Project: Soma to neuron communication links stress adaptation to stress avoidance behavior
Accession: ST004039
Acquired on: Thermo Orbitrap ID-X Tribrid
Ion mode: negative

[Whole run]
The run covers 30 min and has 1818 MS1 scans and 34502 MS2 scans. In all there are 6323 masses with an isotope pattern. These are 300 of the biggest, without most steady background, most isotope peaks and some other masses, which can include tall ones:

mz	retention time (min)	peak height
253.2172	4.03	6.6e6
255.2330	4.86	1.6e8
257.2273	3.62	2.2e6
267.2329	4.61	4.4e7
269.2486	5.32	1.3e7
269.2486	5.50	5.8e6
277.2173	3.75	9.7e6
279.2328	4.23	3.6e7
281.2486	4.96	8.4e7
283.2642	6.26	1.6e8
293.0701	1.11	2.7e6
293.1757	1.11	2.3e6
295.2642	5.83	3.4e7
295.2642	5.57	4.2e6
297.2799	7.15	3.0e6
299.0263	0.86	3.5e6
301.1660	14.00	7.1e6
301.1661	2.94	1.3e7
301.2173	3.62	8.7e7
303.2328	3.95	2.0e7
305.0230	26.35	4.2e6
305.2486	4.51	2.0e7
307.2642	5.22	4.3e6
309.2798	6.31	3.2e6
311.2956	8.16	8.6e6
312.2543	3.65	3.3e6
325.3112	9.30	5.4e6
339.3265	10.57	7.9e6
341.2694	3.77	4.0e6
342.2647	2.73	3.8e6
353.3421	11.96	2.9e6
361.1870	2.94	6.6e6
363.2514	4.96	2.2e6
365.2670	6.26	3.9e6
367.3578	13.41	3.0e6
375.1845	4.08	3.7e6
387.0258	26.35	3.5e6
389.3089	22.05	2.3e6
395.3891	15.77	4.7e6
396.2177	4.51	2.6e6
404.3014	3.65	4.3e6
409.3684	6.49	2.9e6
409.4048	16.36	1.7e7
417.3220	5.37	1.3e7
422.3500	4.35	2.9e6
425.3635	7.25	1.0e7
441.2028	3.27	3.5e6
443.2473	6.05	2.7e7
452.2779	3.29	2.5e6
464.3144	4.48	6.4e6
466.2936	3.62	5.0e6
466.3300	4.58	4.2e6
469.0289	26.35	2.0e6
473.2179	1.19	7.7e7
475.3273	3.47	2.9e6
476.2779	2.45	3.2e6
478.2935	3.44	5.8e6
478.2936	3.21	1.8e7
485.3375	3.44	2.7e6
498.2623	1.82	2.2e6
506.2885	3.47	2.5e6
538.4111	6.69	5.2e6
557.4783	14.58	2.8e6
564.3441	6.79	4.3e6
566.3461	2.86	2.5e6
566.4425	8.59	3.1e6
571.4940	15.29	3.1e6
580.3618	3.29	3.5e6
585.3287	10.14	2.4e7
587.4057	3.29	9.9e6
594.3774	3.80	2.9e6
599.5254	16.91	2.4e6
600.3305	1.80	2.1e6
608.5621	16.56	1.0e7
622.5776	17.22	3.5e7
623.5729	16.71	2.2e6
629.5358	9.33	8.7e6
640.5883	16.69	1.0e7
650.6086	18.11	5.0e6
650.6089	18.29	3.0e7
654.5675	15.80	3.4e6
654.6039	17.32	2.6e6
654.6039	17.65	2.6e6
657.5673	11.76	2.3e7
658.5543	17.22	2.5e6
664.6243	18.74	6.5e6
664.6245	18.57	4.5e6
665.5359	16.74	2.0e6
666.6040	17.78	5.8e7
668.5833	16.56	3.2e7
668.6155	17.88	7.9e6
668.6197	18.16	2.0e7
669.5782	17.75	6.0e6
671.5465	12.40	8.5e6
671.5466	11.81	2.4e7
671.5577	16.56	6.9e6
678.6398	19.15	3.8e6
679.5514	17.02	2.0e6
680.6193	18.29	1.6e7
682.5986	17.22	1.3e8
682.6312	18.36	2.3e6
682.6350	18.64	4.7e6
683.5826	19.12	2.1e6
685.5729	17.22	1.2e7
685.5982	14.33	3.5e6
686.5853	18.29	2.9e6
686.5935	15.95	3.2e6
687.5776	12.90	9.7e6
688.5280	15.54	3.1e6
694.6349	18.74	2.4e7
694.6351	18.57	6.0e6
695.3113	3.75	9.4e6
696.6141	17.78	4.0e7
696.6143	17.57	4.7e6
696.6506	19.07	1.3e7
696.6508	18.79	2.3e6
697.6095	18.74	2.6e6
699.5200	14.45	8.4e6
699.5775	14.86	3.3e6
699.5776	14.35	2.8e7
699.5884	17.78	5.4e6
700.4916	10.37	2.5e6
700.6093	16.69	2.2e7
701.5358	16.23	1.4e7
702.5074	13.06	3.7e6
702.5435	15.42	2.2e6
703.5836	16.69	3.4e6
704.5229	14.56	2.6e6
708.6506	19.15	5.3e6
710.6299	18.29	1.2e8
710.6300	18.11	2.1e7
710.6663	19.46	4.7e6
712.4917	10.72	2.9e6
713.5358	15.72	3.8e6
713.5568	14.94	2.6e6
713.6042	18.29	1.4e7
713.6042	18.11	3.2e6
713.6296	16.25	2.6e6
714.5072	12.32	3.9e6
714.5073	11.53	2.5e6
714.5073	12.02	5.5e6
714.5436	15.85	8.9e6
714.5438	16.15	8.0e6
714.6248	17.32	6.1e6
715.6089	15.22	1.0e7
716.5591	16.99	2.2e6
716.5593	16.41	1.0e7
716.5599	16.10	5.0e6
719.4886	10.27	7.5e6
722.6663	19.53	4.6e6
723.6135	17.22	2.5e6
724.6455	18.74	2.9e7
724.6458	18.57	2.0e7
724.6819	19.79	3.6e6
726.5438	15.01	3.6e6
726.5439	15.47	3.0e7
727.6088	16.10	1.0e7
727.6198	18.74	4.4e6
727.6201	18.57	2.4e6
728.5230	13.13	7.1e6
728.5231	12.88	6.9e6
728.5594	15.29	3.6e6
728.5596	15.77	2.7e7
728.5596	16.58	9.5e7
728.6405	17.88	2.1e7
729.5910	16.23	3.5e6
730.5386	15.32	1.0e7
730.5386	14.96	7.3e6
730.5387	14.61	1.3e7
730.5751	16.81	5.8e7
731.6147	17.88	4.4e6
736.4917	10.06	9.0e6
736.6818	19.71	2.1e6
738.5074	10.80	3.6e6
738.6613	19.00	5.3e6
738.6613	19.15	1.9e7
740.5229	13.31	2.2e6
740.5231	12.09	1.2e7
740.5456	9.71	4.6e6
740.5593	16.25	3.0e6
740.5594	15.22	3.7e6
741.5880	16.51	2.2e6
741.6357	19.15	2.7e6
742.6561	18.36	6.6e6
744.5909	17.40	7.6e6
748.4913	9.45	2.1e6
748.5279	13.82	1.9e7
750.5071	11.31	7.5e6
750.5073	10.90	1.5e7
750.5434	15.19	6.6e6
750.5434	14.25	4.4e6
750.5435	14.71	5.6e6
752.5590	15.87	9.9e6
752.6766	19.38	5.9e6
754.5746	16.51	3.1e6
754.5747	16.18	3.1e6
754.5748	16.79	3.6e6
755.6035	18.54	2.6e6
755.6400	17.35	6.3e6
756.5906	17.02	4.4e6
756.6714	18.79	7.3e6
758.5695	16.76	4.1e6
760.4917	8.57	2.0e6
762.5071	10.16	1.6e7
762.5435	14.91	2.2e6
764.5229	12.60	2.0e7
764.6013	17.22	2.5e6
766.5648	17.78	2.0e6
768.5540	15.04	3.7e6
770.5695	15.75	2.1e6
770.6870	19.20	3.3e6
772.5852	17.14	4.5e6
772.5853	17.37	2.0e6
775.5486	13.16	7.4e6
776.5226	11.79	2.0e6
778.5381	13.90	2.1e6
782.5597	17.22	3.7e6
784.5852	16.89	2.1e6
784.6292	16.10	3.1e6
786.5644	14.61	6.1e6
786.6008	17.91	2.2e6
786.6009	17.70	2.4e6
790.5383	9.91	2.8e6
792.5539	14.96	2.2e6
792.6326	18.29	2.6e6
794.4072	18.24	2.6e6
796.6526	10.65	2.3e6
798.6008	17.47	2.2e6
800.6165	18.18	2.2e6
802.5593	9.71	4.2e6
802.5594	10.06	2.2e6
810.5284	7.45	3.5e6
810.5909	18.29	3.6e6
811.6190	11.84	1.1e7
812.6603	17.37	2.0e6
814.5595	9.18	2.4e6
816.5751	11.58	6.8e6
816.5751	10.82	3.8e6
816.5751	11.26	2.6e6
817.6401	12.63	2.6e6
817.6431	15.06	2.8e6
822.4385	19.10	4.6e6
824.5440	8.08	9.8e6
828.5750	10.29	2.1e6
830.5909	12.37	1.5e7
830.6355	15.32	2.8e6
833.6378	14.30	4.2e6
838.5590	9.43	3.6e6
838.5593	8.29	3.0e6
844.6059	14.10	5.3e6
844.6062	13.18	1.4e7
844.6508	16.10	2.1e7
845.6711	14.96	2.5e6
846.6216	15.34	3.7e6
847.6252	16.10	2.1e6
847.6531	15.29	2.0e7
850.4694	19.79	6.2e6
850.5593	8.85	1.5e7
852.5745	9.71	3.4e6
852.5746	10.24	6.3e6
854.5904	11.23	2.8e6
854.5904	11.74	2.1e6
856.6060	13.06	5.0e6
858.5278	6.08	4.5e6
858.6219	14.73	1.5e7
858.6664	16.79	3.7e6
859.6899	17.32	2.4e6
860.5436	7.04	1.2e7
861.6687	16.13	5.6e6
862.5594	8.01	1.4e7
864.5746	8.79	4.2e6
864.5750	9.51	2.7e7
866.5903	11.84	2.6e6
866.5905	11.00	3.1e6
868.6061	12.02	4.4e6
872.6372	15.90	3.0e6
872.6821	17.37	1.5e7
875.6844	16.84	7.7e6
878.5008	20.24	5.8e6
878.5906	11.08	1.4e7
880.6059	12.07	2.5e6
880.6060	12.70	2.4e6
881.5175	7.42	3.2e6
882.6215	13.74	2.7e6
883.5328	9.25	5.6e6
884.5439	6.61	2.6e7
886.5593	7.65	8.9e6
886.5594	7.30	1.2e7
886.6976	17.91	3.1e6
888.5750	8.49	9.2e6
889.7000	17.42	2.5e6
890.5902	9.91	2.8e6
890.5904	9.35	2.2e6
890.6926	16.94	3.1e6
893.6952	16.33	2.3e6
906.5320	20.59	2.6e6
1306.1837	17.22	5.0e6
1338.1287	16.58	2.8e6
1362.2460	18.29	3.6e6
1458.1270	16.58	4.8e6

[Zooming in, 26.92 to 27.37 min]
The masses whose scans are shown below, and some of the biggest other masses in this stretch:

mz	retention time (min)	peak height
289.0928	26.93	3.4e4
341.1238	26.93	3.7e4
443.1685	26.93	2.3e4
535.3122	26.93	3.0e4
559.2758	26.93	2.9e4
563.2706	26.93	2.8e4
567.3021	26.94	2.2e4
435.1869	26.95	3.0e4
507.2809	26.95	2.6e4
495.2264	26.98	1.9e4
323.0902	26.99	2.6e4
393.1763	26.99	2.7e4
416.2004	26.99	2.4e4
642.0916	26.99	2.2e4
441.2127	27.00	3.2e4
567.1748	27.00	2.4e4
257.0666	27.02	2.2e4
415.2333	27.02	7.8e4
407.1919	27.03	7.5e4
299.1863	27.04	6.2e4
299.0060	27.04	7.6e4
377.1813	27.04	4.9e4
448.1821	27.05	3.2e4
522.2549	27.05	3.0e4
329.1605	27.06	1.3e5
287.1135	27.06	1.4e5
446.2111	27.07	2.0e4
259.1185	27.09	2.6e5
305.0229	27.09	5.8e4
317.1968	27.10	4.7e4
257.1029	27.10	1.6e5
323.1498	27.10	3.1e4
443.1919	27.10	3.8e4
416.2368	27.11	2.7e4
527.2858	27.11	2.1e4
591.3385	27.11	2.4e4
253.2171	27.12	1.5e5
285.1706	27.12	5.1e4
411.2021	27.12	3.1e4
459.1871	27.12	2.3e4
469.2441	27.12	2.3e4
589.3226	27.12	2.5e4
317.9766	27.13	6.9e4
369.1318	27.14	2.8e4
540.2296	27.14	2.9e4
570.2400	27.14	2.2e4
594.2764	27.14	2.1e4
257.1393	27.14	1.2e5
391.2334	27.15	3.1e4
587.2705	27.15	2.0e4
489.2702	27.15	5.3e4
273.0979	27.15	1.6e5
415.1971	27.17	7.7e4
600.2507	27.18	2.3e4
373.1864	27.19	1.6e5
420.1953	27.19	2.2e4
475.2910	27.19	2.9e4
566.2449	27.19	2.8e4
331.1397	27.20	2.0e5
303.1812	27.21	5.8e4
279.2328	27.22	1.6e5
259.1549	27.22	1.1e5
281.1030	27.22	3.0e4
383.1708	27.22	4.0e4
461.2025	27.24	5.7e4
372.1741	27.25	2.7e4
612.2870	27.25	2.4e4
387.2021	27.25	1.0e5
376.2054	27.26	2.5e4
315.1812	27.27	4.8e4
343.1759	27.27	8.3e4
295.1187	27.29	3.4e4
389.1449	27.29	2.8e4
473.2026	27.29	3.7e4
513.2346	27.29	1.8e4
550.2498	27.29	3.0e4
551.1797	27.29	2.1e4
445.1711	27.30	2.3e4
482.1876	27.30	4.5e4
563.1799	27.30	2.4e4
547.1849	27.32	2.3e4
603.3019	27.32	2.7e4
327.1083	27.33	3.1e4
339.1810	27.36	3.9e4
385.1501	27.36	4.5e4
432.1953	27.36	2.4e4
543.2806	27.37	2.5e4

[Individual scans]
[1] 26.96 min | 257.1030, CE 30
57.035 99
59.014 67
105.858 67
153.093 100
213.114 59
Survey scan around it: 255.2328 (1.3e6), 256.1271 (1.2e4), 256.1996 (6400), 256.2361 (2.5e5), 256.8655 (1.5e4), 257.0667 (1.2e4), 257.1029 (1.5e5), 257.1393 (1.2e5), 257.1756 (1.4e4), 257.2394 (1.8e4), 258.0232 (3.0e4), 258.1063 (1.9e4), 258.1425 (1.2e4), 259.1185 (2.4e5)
Composition C12H17O6-; not identified further. (p = 0.98).
Peak assignments:
57.035 C3H5O-
59.014 C2H3O2-
153.093 C9H13O2-
213.114 C11H17O4-

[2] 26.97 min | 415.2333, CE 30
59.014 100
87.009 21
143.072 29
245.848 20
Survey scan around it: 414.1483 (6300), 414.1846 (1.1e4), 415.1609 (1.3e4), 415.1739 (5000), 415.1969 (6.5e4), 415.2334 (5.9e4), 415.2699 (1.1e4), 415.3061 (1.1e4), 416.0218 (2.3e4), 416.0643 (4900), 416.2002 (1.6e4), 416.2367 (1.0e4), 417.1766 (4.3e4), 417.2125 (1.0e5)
Composition C21H35O8-; not identified further. (p = 0.92).
Peak assignments:
59.014 C2H3O2-
87.009 C3H3O3-
143.072 C7H11O3-

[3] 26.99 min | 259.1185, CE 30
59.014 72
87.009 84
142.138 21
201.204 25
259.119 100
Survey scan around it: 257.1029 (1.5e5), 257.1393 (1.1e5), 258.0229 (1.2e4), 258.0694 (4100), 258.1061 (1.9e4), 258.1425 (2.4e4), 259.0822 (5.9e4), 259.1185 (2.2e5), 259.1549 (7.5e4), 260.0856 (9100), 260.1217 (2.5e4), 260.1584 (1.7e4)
Composition C12H19O6-; not identified further. (p = 0.97).
Peak assignments:
59.014 C2H3O2-
87.009 C3H3O3-
259.119 precursor
Possible structures for C12H20O6 [M-H]- (probability):
8-[(2S,4S)-2,4-dihydroxy-3-oxooxolan-2-yl]octanoic acid, O=C(O)CCCCCCCC1(O)OCC(O)C1=O (0.09)
CC(=O)OCCCC(O)CC1CC(O)CC(=O)O1 (0.06)
other (0.85)

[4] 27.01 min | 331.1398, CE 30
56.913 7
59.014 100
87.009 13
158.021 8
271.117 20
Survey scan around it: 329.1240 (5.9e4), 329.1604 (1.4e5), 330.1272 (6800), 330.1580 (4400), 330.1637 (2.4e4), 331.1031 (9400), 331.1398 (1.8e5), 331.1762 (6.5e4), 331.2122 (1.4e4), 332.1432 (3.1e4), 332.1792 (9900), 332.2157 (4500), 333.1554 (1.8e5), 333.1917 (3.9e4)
Composition C15H23O8-; not identified further. (p = 0.99).
Peak assignments:
59.014 C2H3O2-
87.009 C3H3O3-

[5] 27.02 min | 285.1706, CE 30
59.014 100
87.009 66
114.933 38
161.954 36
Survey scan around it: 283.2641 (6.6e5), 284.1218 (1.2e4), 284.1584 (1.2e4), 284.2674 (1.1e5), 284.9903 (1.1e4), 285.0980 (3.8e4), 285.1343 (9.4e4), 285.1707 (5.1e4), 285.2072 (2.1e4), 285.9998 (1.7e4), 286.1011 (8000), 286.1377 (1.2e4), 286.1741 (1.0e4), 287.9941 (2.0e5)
Composition C15H25O5-; not identified further. (p = 0.92).
Peak assignments:
59.014 C2H3O2-
87.009 C3H3O3-

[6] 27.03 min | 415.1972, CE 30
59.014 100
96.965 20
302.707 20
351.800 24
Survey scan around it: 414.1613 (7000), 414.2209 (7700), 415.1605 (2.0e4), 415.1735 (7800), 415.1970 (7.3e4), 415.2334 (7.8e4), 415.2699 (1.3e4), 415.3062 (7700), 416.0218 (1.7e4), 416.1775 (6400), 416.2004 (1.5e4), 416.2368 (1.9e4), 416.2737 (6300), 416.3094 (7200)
Composition C20H31O9-; not identified further. A better scan would help confirm this. (p = 0.94) The spectrum may be mixed.
Peak assignments:
59.014 C2H3O2-

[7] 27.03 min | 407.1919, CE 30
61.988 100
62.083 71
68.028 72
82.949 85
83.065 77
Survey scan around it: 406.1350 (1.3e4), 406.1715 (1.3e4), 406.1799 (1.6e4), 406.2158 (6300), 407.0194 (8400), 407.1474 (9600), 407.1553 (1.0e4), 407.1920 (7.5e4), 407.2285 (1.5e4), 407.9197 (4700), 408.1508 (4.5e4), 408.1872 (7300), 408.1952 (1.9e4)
Tentative composition C18H31O10-. A better scan would help confirm this. Some main peaks are unassigned, so the spectrum may be mixed.

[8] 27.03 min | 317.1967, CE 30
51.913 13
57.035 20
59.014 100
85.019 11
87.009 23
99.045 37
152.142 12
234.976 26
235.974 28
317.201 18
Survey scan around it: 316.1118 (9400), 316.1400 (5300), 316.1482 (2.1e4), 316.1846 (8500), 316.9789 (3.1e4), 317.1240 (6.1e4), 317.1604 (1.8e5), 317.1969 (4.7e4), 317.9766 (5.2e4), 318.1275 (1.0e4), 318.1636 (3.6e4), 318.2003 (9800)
Tentative composition C16H29O6-. (p = 0.61) The spectrum may be mixed.
Peak assignments:
57.035 C3H5O-
59.014 C2H3O2-
87.009 C3H3O3-
99.045 C5H7O2-
317.201 precursor

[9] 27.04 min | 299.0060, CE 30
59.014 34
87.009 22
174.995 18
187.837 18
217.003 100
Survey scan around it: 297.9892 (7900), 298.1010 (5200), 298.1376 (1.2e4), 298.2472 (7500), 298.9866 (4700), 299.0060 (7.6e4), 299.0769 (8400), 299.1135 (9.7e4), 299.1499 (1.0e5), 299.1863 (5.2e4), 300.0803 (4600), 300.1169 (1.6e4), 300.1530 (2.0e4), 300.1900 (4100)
No formula scored well. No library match. The spectrum may be mixed.

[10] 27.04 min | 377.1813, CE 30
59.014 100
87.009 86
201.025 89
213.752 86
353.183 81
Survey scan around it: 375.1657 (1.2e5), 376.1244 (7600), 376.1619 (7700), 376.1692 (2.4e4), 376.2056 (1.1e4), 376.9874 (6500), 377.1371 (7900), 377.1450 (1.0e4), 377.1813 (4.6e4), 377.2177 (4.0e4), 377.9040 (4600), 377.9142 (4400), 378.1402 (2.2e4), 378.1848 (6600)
Tentative composition C17H29O9-. (p = 0.84) The spectrum may be mixed.
Peak assignments:
59.014 C2H3O2-
87.009 C3H3O3-

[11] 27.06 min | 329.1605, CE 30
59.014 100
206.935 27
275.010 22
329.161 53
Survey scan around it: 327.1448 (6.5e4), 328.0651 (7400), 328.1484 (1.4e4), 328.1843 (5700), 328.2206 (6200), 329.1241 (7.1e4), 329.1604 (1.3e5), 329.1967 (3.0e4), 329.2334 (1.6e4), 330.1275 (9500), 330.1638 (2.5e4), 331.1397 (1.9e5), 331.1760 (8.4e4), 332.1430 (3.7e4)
Tentative composition C16H25O7-. A better scan would help confirm this. (p = 0.86).
Peak assignments:
59.014 C2H3O2-
329.161 precursor

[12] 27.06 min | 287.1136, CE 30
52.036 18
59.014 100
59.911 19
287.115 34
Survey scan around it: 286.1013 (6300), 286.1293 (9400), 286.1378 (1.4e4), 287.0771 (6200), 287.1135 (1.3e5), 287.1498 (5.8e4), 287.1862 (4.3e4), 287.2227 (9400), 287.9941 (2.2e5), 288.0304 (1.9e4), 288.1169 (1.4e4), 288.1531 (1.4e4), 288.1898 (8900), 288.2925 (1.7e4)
Tentative composition C13H19O7-. (p = 0.64).
Peak assignments:
59.014 C2H3O2-
287.115 precursor

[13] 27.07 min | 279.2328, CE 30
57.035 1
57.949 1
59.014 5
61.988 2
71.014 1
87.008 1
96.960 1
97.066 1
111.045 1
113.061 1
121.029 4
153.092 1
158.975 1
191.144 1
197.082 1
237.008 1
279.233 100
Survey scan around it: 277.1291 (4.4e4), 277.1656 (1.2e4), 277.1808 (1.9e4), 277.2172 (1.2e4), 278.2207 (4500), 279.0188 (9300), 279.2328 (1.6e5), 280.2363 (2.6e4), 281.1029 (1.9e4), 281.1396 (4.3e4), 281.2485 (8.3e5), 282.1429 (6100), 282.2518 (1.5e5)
Composition C18H31O2-; not identified further.

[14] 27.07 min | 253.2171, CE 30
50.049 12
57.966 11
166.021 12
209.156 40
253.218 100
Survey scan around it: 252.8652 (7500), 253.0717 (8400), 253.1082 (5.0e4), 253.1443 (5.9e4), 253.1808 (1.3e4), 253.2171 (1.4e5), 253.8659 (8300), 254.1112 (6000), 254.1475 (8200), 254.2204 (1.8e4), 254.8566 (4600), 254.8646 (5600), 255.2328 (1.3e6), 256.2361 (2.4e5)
C16H29O2-; most likely C16H30O2 as [M-H]-. No structure assigned. (p = 0.73) The spectrum may be mixed.
Peak assignments:
209.156 C13H21O2-
253.218 precursor

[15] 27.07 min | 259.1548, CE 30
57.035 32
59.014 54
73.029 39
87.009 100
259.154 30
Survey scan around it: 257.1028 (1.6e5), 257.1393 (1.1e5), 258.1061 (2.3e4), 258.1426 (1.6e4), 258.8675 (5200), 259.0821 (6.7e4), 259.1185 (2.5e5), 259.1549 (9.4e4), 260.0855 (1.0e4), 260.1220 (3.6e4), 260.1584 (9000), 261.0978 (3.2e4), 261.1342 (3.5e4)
C13H23O5-; most likely C13H24O5 as [M-H]-. No structure assigned. (p = 0.76) The spectrum may be mixed.
Peak assignments:
57.035 C3H5O-
59.014 C2H3O2-
73.029 C3H5O2-
87.009 C3H3O3-
259.154 precursor

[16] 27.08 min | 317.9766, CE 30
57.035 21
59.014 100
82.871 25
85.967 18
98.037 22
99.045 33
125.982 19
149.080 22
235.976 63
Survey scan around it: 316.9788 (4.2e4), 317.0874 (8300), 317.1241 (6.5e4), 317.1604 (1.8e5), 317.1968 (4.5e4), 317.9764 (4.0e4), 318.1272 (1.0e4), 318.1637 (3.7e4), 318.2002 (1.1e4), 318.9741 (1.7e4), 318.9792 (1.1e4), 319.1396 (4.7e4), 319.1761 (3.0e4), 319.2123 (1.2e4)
Probably not a sample metabolite as such: salt cluster ion, C6H11NO8PNaK-. A better scan would help confirm this. (p = 0.83) The spectrum may be mixed.

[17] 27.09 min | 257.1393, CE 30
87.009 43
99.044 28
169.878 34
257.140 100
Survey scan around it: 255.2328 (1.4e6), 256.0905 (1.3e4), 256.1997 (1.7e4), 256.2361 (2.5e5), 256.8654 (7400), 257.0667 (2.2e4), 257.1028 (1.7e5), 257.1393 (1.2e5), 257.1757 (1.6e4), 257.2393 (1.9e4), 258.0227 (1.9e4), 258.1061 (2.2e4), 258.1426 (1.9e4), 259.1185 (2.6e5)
Composition C13H21O5-; not identified further. A better scan would help confirm this. (p = 0.97) The spectrum may be mixed.
Peak assignments:
87.009 C3H3O3-
99.044 C5H7O2-
257.140 precursor

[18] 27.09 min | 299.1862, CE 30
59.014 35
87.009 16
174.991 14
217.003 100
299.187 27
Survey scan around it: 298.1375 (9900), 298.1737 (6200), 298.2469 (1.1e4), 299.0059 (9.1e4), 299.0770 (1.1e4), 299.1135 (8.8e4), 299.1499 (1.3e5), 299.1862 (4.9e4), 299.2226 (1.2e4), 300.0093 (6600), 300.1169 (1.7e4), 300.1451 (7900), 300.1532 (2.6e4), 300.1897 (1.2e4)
Tentative composition C16H27O5-. Another ion of the same compound would help confirm this. Some main peaks are unassigned, so the spectrum may be mixed. The spectrum may be mixed.

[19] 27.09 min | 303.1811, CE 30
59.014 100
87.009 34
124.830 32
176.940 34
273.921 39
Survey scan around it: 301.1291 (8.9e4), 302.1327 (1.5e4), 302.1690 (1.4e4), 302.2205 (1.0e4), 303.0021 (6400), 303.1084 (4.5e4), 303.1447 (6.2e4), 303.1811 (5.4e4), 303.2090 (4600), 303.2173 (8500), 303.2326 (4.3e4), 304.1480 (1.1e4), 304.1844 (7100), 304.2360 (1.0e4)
Tentative composition C15H27O6-. (p = 0.85) The spectrum may be mixed.
Peak assignments:
59.014 C2H3O2-
87.009 C3H3O3-

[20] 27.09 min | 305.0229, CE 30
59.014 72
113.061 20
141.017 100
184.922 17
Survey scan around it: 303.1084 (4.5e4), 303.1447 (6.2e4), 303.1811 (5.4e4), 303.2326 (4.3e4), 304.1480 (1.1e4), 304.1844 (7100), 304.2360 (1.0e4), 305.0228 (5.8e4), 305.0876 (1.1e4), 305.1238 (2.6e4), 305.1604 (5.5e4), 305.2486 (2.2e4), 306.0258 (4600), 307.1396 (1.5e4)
Probably not a sample metabolite as such: salt cluster ion, C8H12O8Na3-. (p = 0.97) The spectrum may be mixed.

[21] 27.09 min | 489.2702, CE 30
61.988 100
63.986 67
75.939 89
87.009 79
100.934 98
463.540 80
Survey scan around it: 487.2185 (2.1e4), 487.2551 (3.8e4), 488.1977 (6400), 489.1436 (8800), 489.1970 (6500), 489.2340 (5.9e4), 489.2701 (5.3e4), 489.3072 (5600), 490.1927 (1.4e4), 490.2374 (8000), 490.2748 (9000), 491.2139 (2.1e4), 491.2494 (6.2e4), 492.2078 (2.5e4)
Tentative composition C24H41O10-. A better scan would help confirm this. Some main peaks are unassigned, so the spectrum may be mixed. The spectrum may be mixed.

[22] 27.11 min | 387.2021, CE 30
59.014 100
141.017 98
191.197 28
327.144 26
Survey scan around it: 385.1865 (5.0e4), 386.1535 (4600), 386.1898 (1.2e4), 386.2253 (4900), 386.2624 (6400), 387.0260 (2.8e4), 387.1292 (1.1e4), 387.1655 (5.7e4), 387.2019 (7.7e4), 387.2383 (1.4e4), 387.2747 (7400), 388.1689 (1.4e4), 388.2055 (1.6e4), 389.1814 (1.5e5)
Tentative composition C19H31O8-. (p = 0.72) The spectrum may be mixed.
Peak assignments:
59.014 C2H3O2-
327.144 C16H23O7-

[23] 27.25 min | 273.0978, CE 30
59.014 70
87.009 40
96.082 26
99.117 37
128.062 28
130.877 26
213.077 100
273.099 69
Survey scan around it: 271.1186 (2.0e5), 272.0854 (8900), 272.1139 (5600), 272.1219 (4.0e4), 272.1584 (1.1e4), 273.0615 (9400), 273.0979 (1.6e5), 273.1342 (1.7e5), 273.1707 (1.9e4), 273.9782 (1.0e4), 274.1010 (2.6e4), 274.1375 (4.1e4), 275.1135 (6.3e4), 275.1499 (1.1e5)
Composition C12H17O7-; not identified further. (p = 0.99).
Peak assignments:
59.014 C2H3O2-
87.009 C3H3O3-
213.077 C10H13O5-
273.099 precursor

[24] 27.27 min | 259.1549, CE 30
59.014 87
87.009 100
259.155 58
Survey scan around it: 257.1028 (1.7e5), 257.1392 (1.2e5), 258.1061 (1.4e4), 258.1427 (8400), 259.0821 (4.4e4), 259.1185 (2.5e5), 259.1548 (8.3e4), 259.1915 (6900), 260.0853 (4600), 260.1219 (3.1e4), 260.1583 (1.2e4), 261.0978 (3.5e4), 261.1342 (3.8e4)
Composition C13H23O5-; not identified further. (p = 0.99).
Peak assignments:
59.014 C2H3O2-
87.009 C3H3O3-
259.155 precursor

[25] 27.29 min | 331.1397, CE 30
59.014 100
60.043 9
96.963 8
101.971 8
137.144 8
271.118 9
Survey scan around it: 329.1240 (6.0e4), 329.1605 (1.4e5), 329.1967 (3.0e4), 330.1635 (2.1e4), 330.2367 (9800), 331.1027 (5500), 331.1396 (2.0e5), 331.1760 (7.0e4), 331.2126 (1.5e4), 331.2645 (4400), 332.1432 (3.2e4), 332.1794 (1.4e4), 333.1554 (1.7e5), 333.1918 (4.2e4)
Composition C15H23O8-; not identified further. (p = 0.94).
Peak assignments:
59.014 C2H3O2-
271.118 C13H19O6-

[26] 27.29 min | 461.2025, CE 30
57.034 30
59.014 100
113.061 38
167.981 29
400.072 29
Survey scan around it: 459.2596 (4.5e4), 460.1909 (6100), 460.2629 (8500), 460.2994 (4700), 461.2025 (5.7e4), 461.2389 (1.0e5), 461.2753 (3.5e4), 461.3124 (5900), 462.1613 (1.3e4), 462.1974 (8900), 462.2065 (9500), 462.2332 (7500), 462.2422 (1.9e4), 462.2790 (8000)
Composition C21H33O11-; not identified further. (p = 0.93).
Peak assignments:
57.034 C3H5O-
59.014 C2H3O2-
113.061 C6H9O2-

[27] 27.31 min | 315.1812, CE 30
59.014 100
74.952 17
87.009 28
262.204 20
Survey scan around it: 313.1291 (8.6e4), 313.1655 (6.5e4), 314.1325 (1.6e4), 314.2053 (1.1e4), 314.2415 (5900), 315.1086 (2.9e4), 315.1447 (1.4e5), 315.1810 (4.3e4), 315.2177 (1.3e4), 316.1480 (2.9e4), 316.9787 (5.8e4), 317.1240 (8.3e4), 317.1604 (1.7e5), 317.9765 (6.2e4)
Composition C16H27O6-; not identified further. (p = 0.91).
Peak assignments:
59.014 C2H3O2-
87.009 C3H3O3-

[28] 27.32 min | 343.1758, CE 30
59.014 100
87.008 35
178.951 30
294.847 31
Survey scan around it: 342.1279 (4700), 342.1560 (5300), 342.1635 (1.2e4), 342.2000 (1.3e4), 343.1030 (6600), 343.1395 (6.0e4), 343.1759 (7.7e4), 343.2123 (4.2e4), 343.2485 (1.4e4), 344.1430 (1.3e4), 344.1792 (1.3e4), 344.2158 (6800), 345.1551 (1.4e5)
Composition C17H27O7-; not identified further. (p = 0.99).
Peak assignments:
59.014 C2H3O2-
87.008 C3H3O3-

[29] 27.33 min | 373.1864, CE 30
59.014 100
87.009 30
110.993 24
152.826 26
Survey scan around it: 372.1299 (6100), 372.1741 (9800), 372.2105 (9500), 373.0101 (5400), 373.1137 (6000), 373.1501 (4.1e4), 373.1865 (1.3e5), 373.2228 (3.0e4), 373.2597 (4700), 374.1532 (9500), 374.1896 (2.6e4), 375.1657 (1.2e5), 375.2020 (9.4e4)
Composition C18H29O8-; not identified further. (p = 0.98).
Peak assignments:
59.014 C2H3O2-
87.009 C3H3O3-

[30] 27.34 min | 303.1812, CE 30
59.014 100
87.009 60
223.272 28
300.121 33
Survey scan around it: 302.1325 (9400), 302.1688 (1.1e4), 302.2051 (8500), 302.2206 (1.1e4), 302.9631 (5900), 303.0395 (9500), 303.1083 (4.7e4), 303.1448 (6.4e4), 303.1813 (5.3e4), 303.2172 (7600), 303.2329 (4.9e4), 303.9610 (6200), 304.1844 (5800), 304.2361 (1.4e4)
Composition C15H27O6-; not identified further. (p = 0.91).
Peak assignments:
59.014 C2H3O2-
87.009 C3H3O3-

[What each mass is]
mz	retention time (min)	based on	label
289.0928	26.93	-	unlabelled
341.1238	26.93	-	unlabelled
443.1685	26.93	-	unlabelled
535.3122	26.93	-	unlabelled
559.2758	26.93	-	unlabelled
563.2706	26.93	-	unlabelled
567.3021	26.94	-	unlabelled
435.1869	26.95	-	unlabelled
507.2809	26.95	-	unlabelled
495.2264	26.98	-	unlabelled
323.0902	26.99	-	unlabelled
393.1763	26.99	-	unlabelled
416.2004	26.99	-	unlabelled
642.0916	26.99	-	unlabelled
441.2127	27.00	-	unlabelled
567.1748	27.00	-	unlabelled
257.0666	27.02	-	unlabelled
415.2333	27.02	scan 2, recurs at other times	C21H35O8- (perhaps background, or a peak's tail)
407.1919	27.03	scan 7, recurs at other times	tentatively C18H31O10- (the spectrum may be mixed) (perhaps background, or a peak's tail)
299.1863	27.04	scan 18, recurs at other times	tentatively C16H27O5- (the spectrum may be mixed) (perhaps background, or a peak's tail)
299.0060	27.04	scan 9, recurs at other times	unlabelled (perhaps background, or a peak's tail)
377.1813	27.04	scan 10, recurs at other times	tentatively C17H29O9- (the spectrum may be mixed) (perhaps background, or a peak's tail)
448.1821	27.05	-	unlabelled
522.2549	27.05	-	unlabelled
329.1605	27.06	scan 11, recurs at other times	tentatively C16H25O7- (perhaps background, or a peak's tail)
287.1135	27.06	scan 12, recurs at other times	tentatively C13H19O7- (perhaps background, or a peak's tail)
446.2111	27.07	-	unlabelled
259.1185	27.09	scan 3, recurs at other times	C12H19O6- (perhaps background, or a peak's tail)
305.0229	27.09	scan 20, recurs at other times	probably a salt cluster ion (perhaps background, or a peak's tail)
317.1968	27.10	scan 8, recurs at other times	tentatively C16H29O6- (the spectrum may be mixed) (perhaps background, or a peak's tail)
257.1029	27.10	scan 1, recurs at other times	C12H17O6- (perhaps background, or a peak's tail)
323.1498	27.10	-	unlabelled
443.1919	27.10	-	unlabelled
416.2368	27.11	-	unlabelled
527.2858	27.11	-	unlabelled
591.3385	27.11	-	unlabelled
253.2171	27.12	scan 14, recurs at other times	probably C16H30O2 [M-H]- (the spectrum may be mixed) (perhaps background, or a peak's tail)
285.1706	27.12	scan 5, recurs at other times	C15H25O5- (perhaps background, or a peak's tail)
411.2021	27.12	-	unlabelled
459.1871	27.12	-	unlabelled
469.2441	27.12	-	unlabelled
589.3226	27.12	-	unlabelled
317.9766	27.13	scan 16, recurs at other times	probably a salt cluster ion (perhaps background, or a peak's tail)
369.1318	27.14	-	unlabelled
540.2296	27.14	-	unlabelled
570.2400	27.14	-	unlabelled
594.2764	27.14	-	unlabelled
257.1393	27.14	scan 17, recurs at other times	probably C13H21O5- (the spectrum may be mixed) (perhaps background, or a peak's tail)
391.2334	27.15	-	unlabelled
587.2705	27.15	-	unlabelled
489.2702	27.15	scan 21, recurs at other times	tentatively C24H41O10- (the spectrum may be mixed) (perhaps background, or a peak's tail)
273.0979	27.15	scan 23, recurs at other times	C12H17O7- (perhaps background, or a peak's tail)
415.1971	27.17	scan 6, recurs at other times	probably C20H31O9- (the spectrum may be mixed) (perhaps background, or a peak's tail)
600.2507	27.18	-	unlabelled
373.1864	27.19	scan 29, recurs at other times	C18H29O8- (perhaps background, or a peak's tail)
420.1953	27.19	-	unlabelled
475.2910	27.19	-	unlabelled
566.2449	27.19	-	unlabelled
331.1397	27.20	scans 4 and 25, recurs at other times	C15H23O8- (perhaps background, or a peak's tail)
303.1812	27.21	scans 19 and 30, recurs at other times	tentatively C15H27O6- (the spectrum may be mixed) (perhaps background, or a peak's tail)
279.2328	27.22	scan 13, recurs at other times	probably C18H31O2- (perhaps background, or a peak's tail)
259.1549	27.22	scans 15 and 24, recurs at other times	probably C13H24O5 [M-H]- (the spectrum may be mixed) (perhaps background, or a peak's tail)
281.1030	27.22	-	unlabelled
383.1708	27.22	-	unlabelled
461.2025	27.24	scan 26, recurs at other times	C21H33O11- (perhaps background, or a peak's tail)
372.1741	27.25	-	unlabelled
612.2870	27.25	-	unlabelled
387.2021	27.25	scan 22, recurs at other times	tentatively C19H31O8- (the spectrum may be mixed) (perhaps background, or a peak's tail)
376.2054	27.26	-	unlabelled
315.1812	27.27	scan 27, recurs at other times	C16H27O6- (perhaps background, or a peak's tail)
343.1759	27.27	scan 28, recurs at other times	C17H27O7- (perhaps background, or a peak's tail)
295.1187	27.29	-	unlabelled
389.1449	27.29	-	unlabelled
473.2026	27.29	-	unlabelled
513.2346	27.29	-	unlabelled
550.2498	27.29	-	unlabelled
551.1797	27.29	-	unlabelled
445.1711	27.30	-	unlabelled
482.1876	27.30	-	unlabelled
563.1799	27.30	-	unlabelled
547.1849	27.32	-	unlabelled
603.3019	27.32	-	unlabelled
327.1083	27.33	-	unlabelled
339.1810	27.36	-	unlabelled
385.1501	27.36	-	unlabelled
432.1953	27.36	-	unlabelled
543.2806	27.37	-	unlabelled